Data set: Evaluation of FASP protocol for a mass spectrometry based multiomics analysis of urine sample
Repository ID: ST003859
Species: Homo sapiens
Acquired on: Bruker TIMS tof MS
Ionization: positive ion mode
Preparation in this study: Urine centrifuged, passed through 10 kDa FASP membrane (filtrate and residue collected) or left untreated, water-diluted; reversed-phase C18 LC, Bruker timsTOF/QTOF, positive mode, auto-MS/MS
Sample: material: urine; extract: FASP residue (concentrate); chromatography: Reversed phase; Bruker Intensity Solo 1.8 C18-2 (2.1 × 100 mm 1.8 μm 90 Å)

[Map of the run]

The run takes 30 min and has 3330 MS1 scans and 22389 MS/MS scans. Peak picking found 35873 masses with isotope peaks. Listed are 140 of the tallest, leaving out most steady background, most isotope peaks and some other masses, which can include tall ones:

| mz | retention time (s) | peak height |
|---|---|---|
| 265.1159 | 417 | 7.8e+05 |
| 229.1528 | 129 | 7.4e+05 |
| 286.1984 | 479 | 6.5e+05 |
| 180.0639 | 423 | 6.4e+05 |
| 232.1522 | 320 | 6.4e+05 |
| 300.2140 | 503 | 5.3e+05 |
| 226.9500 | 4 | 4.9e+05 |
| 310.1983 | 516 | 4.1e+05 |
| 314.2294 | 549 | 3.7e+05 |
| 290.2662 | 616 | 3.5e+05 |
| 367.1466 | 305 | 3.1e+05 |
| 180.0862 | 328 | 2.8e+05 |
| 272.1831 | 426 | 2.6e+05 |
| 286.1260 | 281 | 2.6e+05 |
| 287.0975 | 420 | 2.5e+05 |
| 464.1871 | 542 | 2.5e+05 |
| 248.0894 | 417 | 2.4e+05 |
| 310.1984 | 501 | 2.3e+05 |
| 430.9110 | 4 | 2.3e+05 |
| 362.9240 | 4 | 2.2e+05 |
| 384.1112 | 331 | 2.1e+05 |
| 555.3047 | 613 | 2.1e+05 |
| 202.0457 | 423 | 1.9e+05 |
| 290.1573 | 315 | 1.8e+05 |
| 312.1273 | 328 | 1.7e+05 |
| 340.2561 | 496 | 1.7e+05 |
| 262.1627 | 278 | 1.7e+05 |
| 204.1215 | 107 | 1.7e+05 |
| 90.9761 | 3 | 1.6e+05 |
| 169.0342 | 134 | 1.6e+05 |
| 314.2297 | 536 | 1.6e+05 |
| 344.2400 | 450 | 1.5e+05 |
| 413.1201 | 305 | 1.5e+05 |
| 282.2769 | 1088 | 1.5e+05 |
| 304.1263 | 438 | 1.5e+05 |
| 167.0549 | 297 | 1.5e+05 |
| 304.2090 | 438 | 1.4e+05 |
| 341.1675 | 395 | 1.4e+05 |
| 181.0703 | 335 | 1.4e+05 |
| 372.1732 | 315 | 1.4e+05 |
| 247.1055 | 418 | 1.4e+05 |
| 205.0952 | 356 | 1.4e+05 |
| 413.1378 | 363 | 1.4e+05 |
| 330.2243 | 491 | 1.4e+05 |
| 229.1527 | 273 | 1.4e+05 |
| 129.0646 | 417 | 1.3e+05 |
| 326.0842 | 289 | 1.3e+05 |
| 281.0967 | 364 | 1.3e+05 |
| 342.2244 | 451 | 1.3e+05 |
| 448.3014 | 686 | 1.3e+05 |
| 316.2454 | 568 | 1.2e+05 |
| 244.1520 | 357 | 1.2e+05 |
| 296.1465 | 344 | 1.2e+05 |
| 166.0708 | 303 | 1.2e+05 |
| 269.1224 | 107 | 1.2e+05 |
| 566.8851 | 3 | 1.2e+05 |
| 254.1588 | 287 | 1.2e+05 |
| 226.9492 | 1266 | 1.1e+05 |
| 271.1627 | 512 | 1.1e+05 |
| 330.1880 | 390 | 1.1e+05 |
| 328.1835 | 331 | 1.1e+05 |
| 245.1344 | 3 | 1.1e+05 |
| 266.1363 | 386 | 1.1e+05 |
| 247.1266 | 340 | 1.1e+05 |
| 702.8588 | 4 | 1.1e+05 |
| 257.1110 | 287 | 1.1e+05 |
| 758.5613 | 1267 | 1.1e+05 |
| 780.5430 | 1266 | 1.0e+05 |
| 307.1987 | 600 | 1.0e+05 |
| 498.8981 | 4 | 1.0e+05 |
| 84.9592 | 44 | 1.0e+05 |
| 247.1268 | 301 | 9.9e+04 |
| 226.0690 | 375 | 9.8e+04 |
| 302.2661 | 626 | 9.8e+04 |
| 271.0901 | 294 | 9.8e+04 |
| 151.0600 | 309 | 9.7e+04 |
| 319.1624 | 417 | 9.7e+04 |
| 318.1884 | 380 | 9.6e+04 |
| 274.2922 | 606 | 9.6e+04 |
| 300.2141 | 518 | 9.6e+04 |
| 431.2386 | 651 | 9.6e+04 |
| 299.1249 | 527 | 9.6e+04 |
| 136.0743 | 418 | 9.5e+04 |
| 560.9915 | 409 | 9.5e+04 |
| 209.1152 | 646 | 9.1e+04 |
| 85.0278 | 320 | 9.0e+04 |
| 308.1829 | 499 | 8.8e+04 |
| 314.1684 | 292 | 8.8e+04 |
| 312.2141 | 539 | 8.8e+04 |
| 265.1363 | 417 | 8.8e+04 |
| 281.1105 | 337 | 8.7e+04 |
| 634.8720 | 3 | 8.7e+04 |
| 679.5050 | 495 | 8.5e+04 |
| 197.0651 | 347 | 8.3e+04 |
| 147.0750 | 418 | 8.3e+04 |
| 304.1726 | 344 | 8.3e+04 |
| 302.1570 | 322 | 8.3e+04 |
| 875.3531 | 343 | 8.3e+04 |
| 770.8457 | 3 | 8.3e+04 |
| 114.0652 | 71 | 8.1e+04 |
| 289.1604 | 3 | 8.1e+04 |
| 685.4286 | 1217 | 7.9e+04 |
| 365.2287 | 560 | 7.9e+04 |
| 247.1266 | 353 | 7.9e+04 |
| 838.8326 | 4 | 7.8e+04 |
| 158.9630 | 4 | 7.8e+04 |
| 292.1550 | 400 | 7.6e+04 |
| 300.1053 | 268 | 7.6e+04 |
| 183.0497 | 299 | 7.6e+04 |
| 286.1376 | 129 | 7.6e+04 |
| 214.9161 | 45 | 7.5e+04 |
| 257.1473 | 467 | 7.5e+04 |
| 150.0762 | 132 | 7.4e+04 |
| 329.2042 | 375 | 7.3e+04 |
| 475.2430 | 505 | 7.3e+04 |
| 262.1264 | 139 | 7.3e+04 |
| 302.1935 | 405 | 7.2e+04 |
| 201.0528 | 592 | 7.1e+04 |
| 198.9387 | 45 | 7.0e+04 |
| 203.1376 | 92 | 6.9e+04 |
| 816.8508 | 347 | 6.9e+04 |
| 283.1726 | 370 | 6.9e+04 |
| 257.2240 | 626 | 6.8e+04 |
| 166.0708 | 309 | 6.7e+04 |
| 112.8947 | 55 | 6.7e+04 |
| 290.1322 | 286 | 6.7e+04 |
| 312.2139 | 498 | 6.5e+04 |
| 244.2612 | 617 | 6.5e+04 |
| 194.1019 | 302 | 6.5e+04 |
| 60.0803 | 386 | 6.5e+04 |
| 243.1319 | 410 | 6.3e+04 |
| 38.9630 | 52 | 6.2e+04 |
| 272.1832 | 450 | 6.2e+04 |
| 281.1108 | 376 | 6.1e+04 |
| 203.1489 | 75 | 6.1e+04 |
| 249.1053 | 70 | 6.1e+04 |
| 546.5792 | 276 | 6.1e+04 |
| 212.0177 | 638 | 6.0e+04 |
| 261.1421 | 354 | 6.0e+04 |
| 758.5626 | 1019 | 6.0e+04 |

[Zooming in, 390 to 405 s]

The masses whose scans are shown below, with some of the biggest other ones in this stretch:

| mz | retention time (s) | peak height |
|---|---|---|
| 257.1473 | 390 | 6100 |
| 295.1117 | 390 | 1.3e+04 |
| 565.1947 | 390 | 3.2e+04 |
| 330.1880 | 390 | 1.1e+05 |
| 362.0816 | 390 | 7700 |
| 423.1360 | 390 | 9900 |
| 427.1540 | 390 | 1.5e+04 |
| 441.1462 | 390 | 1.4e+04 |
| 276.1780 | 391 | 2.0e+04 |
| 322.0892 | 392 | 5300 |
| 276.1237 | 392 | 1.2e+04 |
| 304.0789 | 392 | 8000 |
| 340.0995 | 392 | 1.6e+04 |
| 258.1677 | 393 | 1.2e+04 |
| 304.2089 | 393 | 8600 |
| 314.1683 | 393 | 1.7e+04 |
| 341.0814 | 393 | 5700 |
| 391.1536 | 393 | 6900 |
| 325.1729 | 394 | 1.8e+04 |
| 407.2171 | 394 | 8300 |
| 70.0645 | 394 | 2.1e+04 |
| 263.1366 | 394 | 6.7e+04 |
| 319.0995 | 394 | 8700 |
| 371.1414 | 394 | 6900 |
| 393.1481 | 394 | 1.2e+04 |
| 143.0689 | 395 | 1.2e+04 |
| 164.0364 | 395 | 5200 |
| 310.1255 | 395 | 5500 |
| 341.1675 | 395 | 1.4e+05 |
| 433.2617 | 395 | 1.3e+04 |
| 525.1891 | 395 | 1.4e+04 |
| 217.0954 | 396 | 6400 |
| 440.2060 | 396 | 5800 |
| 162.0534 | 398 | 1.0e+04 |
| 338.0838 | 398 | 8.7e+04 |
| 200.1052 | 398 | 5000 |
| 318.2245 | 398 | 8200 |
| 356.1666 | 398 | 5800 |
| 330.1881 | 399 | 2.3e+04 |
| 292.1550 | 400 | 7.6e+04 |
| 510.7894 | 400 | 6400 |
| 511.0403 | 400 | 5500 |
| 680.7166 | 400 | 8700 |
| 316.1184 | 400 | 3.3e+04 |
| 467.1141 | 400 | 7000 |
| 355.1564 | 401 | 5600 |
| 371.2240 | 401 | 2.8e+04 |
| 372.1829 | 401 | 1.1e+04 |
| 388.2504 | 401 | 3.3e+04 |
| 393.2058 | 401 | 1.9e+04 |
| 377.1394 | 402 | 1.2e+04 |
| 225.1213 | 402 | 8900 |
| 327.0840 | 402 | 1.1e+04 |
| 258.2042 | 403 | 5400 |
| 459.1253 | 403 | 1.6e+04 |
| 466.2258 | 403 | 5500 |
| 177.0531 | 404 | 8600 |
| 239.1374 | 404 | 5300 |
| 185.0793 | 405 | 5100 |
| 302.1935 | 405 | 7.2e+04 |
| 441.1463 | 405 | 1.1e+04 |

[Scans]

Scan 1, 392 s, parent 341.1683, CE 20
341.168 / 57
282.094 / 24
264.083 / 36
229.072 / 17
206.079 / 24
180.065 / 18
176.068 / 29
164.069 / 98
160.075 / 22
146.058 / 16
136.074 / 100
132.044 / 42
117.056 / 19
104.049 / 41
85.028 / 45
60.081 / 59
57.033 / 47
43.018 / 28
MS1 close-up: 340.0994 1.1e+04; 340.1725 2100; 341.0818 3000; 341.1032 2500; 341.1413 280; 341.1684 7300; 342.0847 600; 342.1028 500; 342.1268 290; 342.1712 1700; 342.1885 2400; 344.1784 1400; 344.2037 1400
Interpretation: Small ions: 104.049 C7H6N+, 85.028 C4H5O2+, 60.081 C3H10N+, 57.033 C3H5O+, 43.018 C2H3O+. Possible markers: 85.028 (the acylcarnitine marker).

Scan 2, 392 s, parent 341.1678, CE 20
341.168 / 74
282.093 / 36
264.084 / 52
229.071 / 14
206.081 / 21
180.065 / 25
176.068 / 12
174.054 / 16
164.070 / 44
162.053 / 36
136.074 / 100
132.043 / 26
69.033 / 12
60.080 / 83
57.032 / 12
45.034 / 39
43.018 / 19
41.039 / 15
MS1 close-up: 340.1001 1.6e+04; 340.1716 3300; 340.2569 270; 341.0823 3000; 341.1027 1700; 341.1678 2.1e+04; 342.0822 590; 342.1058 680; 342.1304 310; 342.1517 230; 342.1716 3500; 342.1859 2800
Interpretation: Small ions: 69.033 C4H5O+, 60.080 C3H10N+, 45.034 C2H5O+, 43.018 C2H3O+, 41.039 C3H5+.

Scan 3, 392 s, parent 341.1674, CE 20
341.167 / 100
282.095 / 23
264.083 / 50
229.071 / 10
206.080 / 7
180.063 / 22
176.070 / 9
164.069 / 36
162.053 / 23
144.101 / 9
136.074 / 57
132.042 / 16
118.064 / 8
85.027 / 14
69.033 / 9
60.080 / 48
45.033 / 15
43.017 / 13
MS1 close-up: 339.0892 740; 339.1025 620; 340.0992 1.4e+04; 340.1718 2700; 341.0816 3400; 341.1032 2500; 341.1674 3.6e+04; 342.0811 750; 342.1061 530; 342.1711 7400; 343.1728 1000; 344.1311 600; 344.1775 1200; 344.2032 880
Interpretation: Ion formula probably C16H25N2O6+.
Assigned peaks: 43.017 C2H3O+; 45.033 C2H5O+; 60.080 C3H10N+; 69.033 C4H5O+; 85.027 C4H5O2+; 118.064 C8H8N+; 132.042 C8H6NO+; 136.074 C8H10NO+; 144.101 C7H14NO2+; 162.053 C9H8NO2+; 164.069 C9H10NO2+; 176.070 C10H10NO2+; 180.063 C9H10NO3+; 206.080 C11H12NO3+; 229.071 C13H11NO3+•; 282.095 C13H16NO6+ (loss of C3H9N); 341.167 C16H25N2O6+ precursor

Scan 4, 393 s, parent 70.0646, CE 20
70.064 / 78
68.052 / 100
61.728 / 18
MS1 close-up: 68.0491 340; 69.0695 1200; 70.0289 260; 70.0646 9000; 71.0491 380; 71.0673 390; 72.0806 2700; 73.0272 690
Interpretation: Ion formula probably C4H8N+. This scan alone may not settle the call. Much of the strong signal is not assigned to this ion.

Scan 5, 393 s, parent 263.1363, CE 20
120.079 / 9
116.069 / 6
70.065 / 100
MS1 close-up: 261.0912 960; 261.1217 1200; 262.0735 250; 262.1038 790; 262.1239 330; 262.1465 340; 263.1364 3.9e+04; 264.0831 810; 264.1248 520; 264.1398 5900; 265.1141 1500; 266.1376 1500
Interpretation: [M+H]+ of C14H18N2O3; a weak lead is Prolylyphenylalanine, O=C(O)C(Cc1ccccc1)NC(=O)C1CCCN1 or something close to it.
Assigned peaks: 70.065 C4H8N+; 116.069 C5H10NO2+; 120.079 C8H10N+

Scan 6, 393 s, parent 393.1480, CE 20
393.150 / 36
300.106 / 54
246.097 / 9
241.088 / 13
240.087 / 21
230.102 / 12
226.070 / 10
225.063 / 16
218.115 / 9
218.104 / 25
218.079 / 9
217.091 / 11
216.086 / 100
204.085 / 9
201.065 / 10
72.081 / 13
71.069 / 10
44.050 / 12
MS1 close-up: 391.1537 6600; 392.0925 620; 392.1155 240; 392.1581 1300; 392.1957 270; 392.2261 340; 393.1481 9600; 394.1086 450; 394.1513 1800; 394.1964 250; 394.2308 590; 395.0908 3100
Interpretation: Ion formula probably C16H21N6O6+.
Ranked candidates for C16H20N6O6 [M+H]+: COC(=O)NC(C(=O)OC)C(O)Cc1c(C)nc2n(C)c3nc[nH]c3c(=O)n12, p=0.30; not listed, p=0.70
Assigned peaks: 44.050 C2H6N+; 72.081 C4H10N+; 201.065 C11H9N2O2+; 204.085 C8H14NO5+; 216.086 C10H10N5O+; 218.079 C12H12NO3+; 218.104 C12H14N2O2+•; 218.115 C13H16NO2+; 225.063 C11H7N5O+•; 230.102 C11H12N5O+; 240.087 C12H10N5O+; 246.097 C11H12N5O2+; 300.106 C14H14N5O3+ (loss of C2H7NO3); 393.150 C16H21N6O6+ precursor

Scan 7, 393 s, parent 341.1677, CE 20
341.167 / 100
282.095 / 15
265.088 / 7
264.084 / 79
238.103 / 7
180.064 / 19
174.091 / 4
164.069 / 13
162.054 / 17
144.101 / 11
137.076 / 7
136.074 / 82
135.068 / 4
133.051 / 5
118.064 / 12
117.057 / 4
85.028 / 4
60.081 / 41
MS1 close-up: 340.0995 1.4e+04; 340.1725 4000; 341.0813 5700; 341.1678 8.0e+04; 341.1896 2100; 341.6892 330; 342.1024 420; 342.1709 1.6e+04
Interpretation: Ion formula probably C16H25N2O6+.
Assigned peaks: 60.081 C3H10N+; 85.028 C4H5O2+; 118.064 C8H8N+; 136.074 C8H10NO+; 144.101 C7H14NO2+; 162.054 C9H8NO2+; 164.069 C9H10NO2+; 174.091 C11H12NO+; 180.064 C9H10NO3+; 264.084 C13H14NO5+; 282.095 C13H16NO6+ (loss of C3H9N); 341.167 C16H25N2O6+ precursor

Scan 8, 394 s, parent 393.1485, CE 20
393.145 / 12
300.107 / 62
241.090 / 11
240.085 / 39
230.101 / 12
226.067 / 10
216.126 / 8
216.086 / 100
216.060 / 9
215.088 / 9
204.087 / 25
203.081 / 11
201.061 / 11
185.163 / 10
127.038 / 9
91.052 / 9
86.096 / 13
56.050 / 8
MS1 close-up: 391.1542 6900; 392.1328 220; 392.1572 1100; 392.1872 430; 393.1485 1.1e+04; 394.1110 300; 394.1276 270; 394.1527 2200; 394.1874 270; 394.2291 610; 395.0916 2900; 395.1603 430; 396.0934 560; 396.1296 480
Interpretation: Small ions: 127.038 C6H7O3+, 86.096 C5H12N+, 56.050 C3H6N+.

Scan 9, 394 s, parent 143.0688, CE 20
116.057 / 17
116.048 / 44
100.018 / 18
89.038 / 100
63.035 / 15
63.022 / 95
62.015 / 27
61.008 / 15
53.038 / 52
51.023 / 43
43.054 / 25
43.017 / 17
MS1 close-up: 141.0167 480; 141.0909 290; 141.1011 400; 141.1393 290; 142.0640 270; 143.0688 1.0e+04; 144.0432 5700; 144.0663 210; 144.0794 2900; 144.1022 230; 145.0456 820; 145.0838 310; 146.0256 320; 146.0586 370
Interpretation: Ion formula probably C7H11O3+.
Assigned peaks: 43.017 C2H3O+; 43.054 C3H7+; 51.023 C4H3+ (loss of C3H8O3); 53.038 C4H5+ (loss of C3H6O3); 63.022 C5H3+; 89.038 C7H5+ (loss of 3 H2O)

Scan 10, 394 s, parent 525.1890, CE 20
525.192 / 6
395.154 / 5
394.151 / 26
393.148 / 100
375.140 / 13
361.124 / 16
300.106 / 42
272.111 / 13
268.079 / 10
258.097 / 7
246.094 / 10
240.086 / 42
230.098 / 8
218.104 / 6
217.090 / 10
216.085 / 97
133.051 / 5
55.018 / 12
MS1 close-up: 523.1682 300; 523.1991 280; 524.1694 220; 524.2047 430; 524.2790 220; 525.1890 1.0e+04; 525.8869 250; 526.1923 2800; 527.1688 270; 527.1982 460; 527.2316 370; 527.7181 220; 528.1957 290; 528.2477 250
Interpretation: Tentatively COC(=O)NC(C(=O)OC)C(O)Cc1c(C)nc2n(C)c3c(ncn3C3OC(CO)C(O)C3O)c(=O)n12 (C21H28N6O10, [M+H]+).
Ranked candidates for C21H28N6O10 [M+H]+: COC(=O)NC(C(=O)OC)C(O)Cc1c(C)nc2n(C)c3c(ncn3C3OC(CO)C(O)C3O)c(=O)n12, p=0.55; not listed, p=0.45
Assigned peaks: 55.018 C3H3O+; 258.097 C12H12N5O2+; 268.079 C12H14NO6+; 272.111 C12H18NO6+; 525.192 C21H29N6O10+ precursor

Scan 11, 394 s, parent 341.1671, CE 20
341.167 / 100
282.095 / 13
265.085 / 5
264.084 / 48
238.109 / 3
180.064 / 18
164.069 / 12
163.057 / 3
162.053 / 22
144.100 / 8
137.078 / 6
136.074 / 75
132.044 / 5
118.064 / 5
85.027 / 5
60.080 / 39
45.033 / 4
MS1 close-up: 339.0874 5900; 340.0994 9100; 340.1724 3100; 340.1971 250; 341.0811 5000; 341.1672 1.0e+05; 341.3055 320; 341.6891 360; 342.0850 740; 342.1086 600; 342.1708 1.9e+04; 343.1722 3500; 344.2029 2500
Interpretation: Ion formula probably C16H25N2O6+.
Assigned peaks: 45.033 C2H5O+; 60.080 C3H10N+; 85.027 C4H5O2+; 118.064 C8H8N+; 132.044 C8H6NO+; 136.074 C8H10NO+; 144.100 C7H14NO2+; 162.053 C9H8NO2+; 164.069 C9H10NO2+; 180.064 C9H10NO3+; 264.084 C13H14NO5+; 282.095 C13H16NO6+ (loss of C3H9N); 341.167 C16H25N2O6+ precursor

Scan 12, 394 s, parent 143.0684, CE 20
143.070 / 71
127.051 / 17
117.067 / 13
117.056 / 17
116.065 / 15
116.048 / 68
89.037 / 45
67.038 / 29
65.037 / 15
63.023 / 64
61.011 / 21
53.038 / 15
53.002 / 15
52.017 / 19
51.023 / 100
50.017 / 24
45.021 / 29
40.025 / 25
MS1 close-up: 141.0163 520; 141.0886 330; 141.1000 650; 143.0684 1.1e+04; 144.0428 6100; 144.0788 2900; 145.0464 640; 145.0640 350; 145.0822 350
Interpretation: The ion is C7H11O3+. This scan alone may not settle the call.

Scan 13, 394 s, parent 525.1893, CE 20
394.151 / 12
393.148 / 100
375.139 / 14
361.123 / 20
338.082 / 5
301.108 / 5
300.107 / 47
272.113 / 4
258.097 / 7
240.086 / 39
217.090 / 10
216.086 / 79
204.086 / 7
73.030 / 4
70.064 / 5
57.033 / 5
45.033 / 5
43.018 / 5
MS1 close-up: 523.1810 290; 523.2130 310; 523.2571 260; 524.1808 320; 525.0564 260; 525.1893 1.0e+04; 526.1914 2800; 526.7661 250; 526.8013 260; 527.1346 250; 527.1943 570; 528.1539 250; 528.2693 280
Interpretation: Tentatively COC(=O)NC(C(=O)OC)C(O)Cc1c(C)nc2n(C)c3c(ncn3C3OC(CO)C(O)C3O)c(=O)n12 (C21H28N6O10, [M+H]+).
Ranked candidates for C21H28N6O10 [M+H]+: COC(=O)NC(C(=O)OC)C(O)Cc1c(C)nc2n(C)c3c(ncn3C3OC(CO)C(O)C3O)c(=O)n12, p=0.56; not listed, p=0.44
Assigned peaks: 43.018 C2H3O+; 45.033 C2H5O+; 57.033 C3H5O+; 70.064 C4H8N+; 240.086 C12H10N5O+; 258.097 C12H12N5O2+; 272.113 C13H14N5O2+; 300.107 C14H14N5O3+; 361.123 C15H17N6O5+; 375.139 C16H19N6O5+

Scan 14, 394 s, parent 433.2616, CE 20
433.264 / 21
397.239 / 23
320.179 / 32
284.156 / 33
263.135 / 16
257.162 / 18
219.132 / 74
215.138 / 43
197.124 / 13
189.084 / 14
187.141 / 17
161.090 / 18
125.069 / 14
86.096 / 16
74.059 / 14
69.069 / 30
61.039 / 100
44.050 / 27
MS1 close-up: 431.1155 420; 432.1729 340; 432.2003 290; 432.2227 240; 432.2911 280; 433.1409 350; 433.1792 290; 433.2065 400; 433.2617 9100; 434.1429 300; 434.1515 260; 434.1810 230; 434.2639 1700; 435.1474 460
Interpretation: Ion formula probably C19H37N4O7+.
Assigned peaks: 44.050 C2H6N+; 69.069 C5H9+; 74.059 C3H8NO+; 86.096 C5H12N+; 125.069 C6H9N2O+; 161.090 C6H13N2O3+; 215.138 C10H19N2O3+; 219.132 C9H19N2O4+; 320.179 C13H26N3O6+; 433.264 C19H37N4O7+ precursor

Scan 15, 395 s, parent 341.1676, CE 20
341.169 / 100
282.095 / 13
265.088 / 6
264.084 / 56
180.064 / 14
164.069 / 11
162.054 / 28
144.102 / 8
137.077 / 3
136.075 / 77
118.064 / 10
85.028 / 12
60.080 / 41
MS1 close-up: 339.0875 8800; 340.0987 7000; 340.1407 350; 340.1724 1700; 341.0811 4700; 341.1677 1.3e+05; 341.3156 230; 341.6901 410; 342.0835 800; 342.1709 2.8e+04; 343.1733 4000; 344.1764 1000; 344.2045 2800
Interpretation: Ion formula probably C16H25N2O6+.
Assigned peaks: 60.080 C3H10N+; 85.028 C4H5O2+; 118.064 C8H8N+; 136.075 C8H10NO+; 144.102 C7H14NO2+; 162.054 C9H8NO2+; 164.069 C9H10NO2+; 180.064 C9H10NO3+; 264.084 C13H14NO5+; 282.095 C13H16NO6+ (loss of C3H9N); 341.169 C16H25N2O6+ precursor

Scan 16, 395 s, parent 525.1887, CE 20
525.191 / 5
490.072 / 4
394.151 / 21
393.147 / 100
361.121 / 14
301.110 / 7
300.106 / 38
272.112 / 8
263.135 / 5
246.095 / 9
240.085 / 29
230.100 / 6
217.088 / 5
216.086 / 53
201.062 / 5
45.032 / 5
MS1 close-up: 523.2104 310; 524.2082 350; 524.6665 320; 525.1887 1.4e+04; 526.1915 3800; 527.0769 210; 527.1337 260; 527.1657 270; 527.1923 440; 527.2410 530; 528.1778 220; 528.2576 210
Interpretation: Tentatively COC(=O)NC(C(=O)OC)C(O)Cc1c(C)nc2n(C)c3c(ncn3C3OC(CO)C(O)C3O)c(=O)n12 (C21H28N6O10, [M+H]+).
Ranked candidates for C21H28N6O10 [M+H]+: COC(=O)NC(C(=O)OC)C(O)Cc1c(C)nc2n(C)c3c(ncn3C3OC(CO)C(O)C3O)c(=O)n12, p=0.55; not listed, p=0.45
Assigned peaks: 230.100 C10H16NO5+; 246.095 C10H16NO6+; 272.112 C13H14N5O2+; 300.106 C13H18NO7+; 361.121 C14H21N2O9+; 393.147 C15H25N2O10+; 525.191 C21H29N6O10+ precursor

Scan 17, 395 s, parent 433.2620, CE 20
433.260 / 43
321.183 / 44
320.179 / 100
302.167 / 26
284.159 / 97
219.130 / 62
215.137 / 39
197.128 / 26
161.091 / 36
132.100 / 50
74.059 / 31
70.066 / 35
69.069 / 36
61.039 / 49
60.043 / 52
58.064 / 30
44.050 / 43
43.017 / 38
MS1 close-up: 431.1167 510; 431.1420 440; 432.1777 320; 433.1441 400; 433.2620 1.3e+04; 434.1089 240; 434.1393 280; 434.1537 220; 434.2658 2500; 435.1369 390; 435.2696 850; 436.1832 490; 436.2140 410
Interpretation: Ion formula probably C19H37N4O7+. This scan alone may not settle the call.
Assigned peaks: 43.017 C2H3O+; 44.050 C2H6N+; 58.064 C3H8N+; 69.069 C5H9+; 74.059 C3H8NO+; 161.091 C6H13N2O3+; 197.128 C10H17N2O2+; 215.137 C10H19N2O3+; 284.159 C13H22N3O4+; 320.179 C13H26N3O6+; 433.260 C19H37N4O7+ precursor

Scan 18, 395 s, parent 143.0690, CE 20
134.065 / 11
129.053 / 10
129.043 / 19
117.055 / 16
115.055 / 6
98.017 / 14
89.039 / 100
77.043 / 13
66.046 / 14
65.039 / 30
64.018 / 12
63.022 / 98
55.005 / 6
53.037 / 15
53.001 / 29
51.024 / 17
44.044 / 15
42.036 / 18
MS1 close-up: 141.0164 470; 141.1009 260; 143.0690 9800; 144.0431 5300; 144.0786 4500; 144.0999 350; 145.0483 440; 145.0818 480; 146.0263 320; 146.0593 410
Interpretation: The ion is C7H11O3+.
Assigned peaks: 53.001 C3HO+ (loss of C4H10O2); 53.037 C4H5+ (loss of C3H6O3); 63.022 C5H3+; 65.039 C5H5+ (loss of C2H6O3); 89.039 C7H5+ (loss of 3 H2O); 129.053 C6H9O3+ (loss of CH2)

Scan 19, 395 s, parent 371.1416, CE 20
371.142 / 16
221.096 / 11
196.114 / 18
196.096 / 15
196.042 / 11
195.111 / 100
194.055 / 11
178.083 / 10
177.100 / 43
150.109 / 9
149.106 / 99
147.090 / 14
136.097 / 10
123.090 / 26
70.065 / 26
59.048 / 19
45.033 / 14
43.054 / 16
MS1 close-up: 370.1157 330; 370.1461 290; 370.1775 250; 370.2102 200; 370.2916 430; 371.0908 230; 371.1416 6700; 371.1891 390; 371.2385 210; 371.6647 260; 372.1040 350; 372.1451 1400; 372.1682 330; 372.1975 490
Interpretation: Ion formula probably C16H23N2O8+.
Assigned peaks: 43.054 C3H7+; 45.033 C2H5O+; 59.048 C3H7O+; 70.065 C4H8N+; 123.090 C7H11N2+; 147.090 C9H11N2+; 149.106 C9H13N2+; 177.100 C10H13N2O+; 195.111 C10H15N2O2+; 196.096 C10H14NO3+; 371.142 C16H23N2O8+ precursor

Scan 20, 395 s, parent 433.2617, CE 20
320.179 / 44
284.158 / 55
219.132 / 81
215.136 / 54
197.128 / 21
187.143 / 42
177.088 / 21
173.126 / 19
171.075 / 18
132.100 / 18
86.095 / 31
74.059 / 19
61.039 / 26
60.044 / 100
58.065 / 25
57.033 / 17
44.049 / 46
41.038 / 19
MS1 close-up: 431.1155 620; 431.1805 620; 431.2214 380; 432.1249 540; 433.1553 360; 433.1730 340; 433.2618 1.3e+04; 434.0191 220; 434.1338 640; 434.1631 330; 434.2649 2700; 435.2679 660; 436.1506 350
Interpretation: Ion formula probably C19H37N4O7+.
Assigned peaks: 41.038 C3H5+; 44.049 C2H6N+; 57.033 C3H5O+; 58.065 C3H8N+; 60.044 C2H6NO+; 74.059 C3H8NO+; 171.075 C7H11N2O3+; 177.088 C9H11N3O+•; 187.143 C9H19N2O2+; 197.128 C10H17N2O2+; 219.132 C9H19N2O4+; 284.158 C13H22N3O4+; 320.179 C13H26N3O6+

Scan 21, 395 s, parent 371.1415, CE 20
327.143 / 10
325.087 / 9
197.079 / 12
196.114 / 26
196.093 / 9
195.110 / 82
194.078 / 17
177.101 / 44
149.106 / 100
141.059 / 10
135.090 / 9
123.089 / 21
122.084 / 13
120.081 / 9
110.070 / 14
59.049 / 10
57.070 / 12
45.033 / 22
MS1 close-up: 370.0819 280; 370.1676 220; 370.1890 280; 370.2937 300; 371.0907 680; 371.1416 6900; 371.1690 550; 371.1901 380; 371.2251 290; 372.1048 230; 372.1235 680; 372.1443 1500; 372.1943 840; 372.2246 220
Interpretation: Small ions: 149.106 C9H13N2+, 110.070 C5H8N3+, 59.049 C3H7O+, 57.070 C4H9+, 45.033 C2H5O+.

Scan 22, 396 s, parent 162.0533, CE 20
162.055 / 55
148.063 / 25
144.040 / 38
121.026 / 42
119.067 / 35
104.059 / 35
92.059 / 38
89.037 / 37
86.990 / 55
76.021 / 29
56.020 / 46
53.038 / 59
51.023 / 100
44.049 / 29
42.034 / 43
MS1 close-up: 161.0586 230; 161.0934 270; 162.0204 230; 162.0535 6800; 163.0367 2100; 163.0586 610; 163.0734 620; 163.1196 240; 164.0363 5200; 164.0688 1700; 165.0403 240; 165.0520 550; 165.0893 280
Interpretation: Ion formula probably C9H8NO2+.

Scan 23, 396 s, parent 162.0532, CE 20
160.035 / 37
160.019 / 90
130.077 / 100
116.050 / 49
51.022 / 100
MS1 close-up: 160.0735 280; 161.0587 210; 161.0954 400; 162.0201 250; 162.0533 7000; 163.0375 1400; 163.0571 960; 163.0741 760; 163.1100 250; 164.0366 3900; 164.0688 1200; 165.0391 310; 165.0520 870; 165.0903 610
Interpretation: Ion formula probably C9H8NO2+.

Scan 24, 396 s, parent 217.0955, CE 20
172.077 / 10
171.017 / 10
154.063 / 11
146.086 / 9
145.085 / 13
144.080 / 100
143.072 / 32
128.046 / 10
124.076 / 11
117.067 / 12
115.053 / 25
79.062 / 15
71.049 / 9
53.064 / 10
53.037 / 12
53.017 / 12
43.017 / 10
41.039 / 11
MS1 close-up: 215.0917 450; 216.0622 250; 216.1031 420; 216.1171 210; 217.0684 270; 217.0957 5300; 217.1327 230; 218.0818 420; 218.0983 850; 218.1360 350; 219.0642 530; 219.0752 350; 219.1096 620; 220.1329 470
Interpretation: Ion formula probably C12H13N2O2+.
Assigned peaks: 41.039 C3H5+; 43.017 C2H3O+; 71.049 C4H7O+; 115.053 C9H7+; 143.072 C10H9N+•; 144.080 C10H10N+ (loss of C2H3NO2); 154.063 C11H8N+ (loss of CH5NO2)

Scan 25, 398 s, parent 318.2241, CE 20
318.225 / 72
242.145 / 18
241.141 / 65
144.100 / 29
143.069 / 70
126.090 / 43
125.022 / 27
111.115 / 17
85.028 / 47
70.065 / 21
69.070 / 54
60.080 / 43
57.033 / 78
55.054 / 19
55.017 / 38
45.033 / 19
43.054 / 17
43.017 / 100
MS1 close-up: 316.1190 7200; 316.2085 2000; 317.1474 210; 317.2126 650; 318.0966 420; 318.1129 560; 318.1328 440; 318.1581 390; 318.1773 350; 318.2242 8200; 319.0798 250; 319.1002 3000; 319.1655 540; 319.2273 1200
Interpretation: [M+H]+ of CAR 9:0;O, C16H31NO5 (rule-based lipid annotation). Only the carbons, unsaturation and extra oxygens of the chain are known.
Assigned peaks: 43.017 C2H3O+; 43.054 C3H7+; 45.033 C2H5O+; 55.017 C3H3O+; 55.054 C4H7+; 57.033 C3H5O+; 60.080 C3H10N+; 69.070 C5H9+; 70.065 C4H8N+; 85.028 C4H5O2+; 111.115 C8H15+; 125.022 C6H5O3+; 126.090 C7H12NO+; 143.069 C7H11O3+; 144.100 C7H14NO2+; 318.225 C16H32NO5+ precursor

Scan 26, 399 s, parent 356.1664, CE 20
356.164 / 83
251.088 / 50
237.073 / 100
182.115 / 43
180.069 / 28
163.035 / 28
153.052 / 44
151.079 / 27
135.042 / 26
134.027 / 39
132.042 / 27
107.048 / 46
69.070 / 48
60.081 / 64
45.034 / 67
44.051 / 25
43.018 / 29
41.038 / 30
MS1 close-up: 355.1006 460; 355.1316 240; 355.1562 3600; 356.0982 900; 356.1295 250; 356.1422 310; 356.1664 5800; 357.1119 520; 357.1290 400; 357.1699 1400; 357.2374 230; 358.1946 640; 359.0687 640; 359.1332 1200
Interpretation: Small ions: 107.048 C7H7O+, 69.070 C5H9+, 43.018 C2H3O+.

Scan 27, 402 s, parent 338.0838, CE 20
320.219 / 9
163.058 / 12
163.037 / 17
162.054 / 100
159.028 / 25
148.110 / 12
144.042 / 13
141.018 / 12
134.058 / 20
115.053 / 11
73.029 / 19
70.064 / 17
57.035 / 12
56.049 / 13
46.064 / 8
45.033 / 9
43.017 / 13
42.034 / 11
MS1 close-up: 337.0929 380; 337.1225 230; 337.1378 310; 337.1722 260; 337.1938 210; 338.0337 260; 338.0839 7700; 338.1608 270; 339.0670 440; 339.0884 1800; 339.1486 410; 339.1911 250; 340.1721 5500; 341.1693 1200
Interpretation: Ion formula probably C15H16NO8+.
Assigned peaks: 42.034 C2H4N+; 43.017 C2H3O+; 45.033 C2H5O+; 46.064 C2H8N+; 56.049 C3H6N+; 70.064 C4H8N+; 73.029 C3H5O2+; 115.053 C9H7+; 134.058 C8H8NO+; 141.018 C6H5O4+; 159.028 C6H7O5+; 162.054 C9H8NO2+; 163.037 C9H7O3+

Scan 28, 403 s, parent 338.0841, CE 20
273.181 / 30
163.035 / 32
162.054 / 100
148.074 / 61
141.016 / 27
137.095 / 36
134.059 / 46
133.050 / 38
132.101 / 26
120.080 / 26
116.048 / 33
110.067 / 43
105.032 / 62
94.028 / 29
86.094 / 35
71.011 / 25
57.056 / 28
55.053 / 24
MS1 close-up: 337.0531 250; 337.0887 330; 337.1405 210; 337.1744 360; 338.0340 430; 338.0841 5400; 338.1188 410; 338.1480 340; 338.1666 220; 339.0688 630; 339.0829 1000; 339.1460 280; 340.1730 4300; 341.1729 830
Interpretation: Ion formula probably C15H16NO8+. This scan alone may not settle the call.

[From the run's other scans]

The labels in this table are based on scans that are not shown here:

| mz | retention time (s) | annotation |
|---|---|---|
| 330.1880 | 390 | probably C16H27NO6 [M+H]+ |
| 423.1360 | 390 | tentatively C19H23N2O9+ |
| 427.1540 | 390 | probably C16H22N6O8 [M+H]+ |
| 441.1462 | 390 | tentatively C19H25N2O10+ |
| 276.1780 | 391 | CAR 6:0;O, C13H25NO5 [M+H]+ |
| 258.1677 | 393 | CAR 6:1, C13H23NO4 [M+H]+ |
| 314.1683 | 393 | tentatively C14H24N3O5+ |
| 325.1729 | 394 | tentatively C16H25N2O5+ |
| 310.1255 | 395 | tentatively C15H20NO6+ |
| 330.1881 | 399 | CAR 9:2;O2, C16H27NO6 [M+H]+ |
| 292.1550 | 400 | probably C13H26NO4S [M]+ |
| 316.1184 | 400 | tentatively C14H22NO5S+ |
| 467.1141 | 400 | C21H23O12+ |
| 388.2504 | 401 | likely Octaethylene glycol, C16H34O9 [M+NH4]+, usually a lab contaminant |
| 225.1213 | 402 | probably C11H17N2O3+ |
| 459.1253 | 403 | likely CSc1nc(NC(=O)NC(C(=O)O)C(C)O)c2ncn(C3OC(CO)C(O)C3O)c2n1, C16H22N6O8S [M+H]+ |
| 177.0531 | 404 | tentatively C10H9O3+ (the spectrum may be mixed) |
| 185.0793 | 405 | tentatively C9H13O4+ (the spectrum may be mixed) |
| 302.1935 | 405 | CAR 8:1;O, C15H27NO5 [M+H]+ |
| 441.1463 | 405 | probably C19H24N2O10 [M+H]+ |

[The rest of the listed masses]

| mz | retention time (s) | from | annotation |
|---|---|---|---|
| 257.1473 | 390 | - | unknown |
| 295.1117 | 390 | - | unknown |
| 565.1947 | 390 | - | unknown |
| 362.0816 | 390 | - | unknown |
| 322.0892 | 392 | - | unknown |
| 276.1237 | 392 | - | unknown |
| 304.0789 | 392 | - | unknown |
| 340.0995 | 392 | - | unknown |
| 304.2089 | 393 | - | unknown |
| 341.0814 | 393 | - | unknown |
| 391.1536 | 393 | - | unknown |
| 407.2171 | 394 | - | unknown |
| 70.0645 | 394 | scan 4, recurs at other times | tentatively C4H8N+ (the spectrum may be mixed) (perhaps background, or a peak's tail) |
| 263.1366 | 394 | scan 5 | tentatively Prolylyphenylalanine or an isomer, C14H18N2O3 [M+H]+ |
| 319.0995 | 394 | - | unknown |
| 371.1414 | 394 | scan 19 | tentatively C16H23N2O8+ |
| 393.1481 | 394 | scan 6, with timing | C16H21N6O6+, probably an in-source fragment of the molecule that gives 525.1891 (C21H28N6O10) |
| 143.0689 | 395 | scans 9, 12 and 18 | tentatively C7H11O3+ |
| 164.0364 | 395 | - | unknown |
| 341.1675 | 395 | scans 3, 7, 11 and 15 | tentatively C16H25N2O6+ |
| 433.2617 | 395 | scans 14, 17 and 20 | tentatively C19H37N4O7+ |
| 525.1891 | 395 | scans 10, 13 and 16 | tentatively COC(=O)NC(C(=O)OC)C(O)Cc1c(C)nc2n(C)c3c(ncn3C3OC(CO)C(O)C3O)c(=O)n12, C21H28N6O10 [M+H]+ |
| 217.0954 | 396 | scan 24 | tentatively C12H13N2O2+ |
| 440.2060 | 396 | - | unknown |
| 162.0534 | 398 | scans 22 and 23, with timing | C9H8NO2+, probably an in-source fragment of the molecule that gives 338.0838 (tentatively C15H16NO8+) |
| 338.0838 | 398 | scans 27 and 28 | tentatively C15H16NO8+ |
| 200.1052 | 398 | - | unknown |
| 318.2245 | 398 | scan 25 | CAR 9:0;O, C16H31NO5 [M+H]+ |
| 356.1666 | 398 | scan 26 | unknown |
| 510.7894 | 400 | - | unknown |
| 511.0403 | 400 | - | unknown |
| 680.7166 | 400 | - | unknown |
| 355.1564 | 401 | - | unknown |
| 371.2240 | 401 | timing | probably [M+H]+ of the molecule that gives 388.2504 (likely Octaethylene glycol), usually a lab contaminant |
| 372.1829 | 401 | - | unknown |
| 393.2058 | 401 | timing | probably [M+Na]+ of the molecule that gives 388.2504 (likely Octaethylene glycol), usually a lab contaminant |
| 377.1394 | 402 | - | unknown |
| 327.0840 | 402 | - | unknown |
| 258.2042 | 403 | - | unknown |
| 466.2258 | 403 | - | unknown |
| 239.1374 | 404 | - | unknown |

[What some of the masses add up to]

- At 395 s, 2 masses probably come from one molecule, tentatively COC(=O)NC(C(=O)OC)C(O)Cc1c(C)nc2n(C)c3c(ncn3C3OC(CO)C(O)C3O)c(=O)n12 (C21H28N6O10): 525.1891 [M+H]+ and 393.1481 fragment.
- At 401 s, 3 masses probably come from one molecule, likely Octaethylene glycol (C16H34O9), usually a lab contaminant: 388.2504 [M+NH4]+, 371.2240 [M+H]+ and 393.2058 [M+Na]+.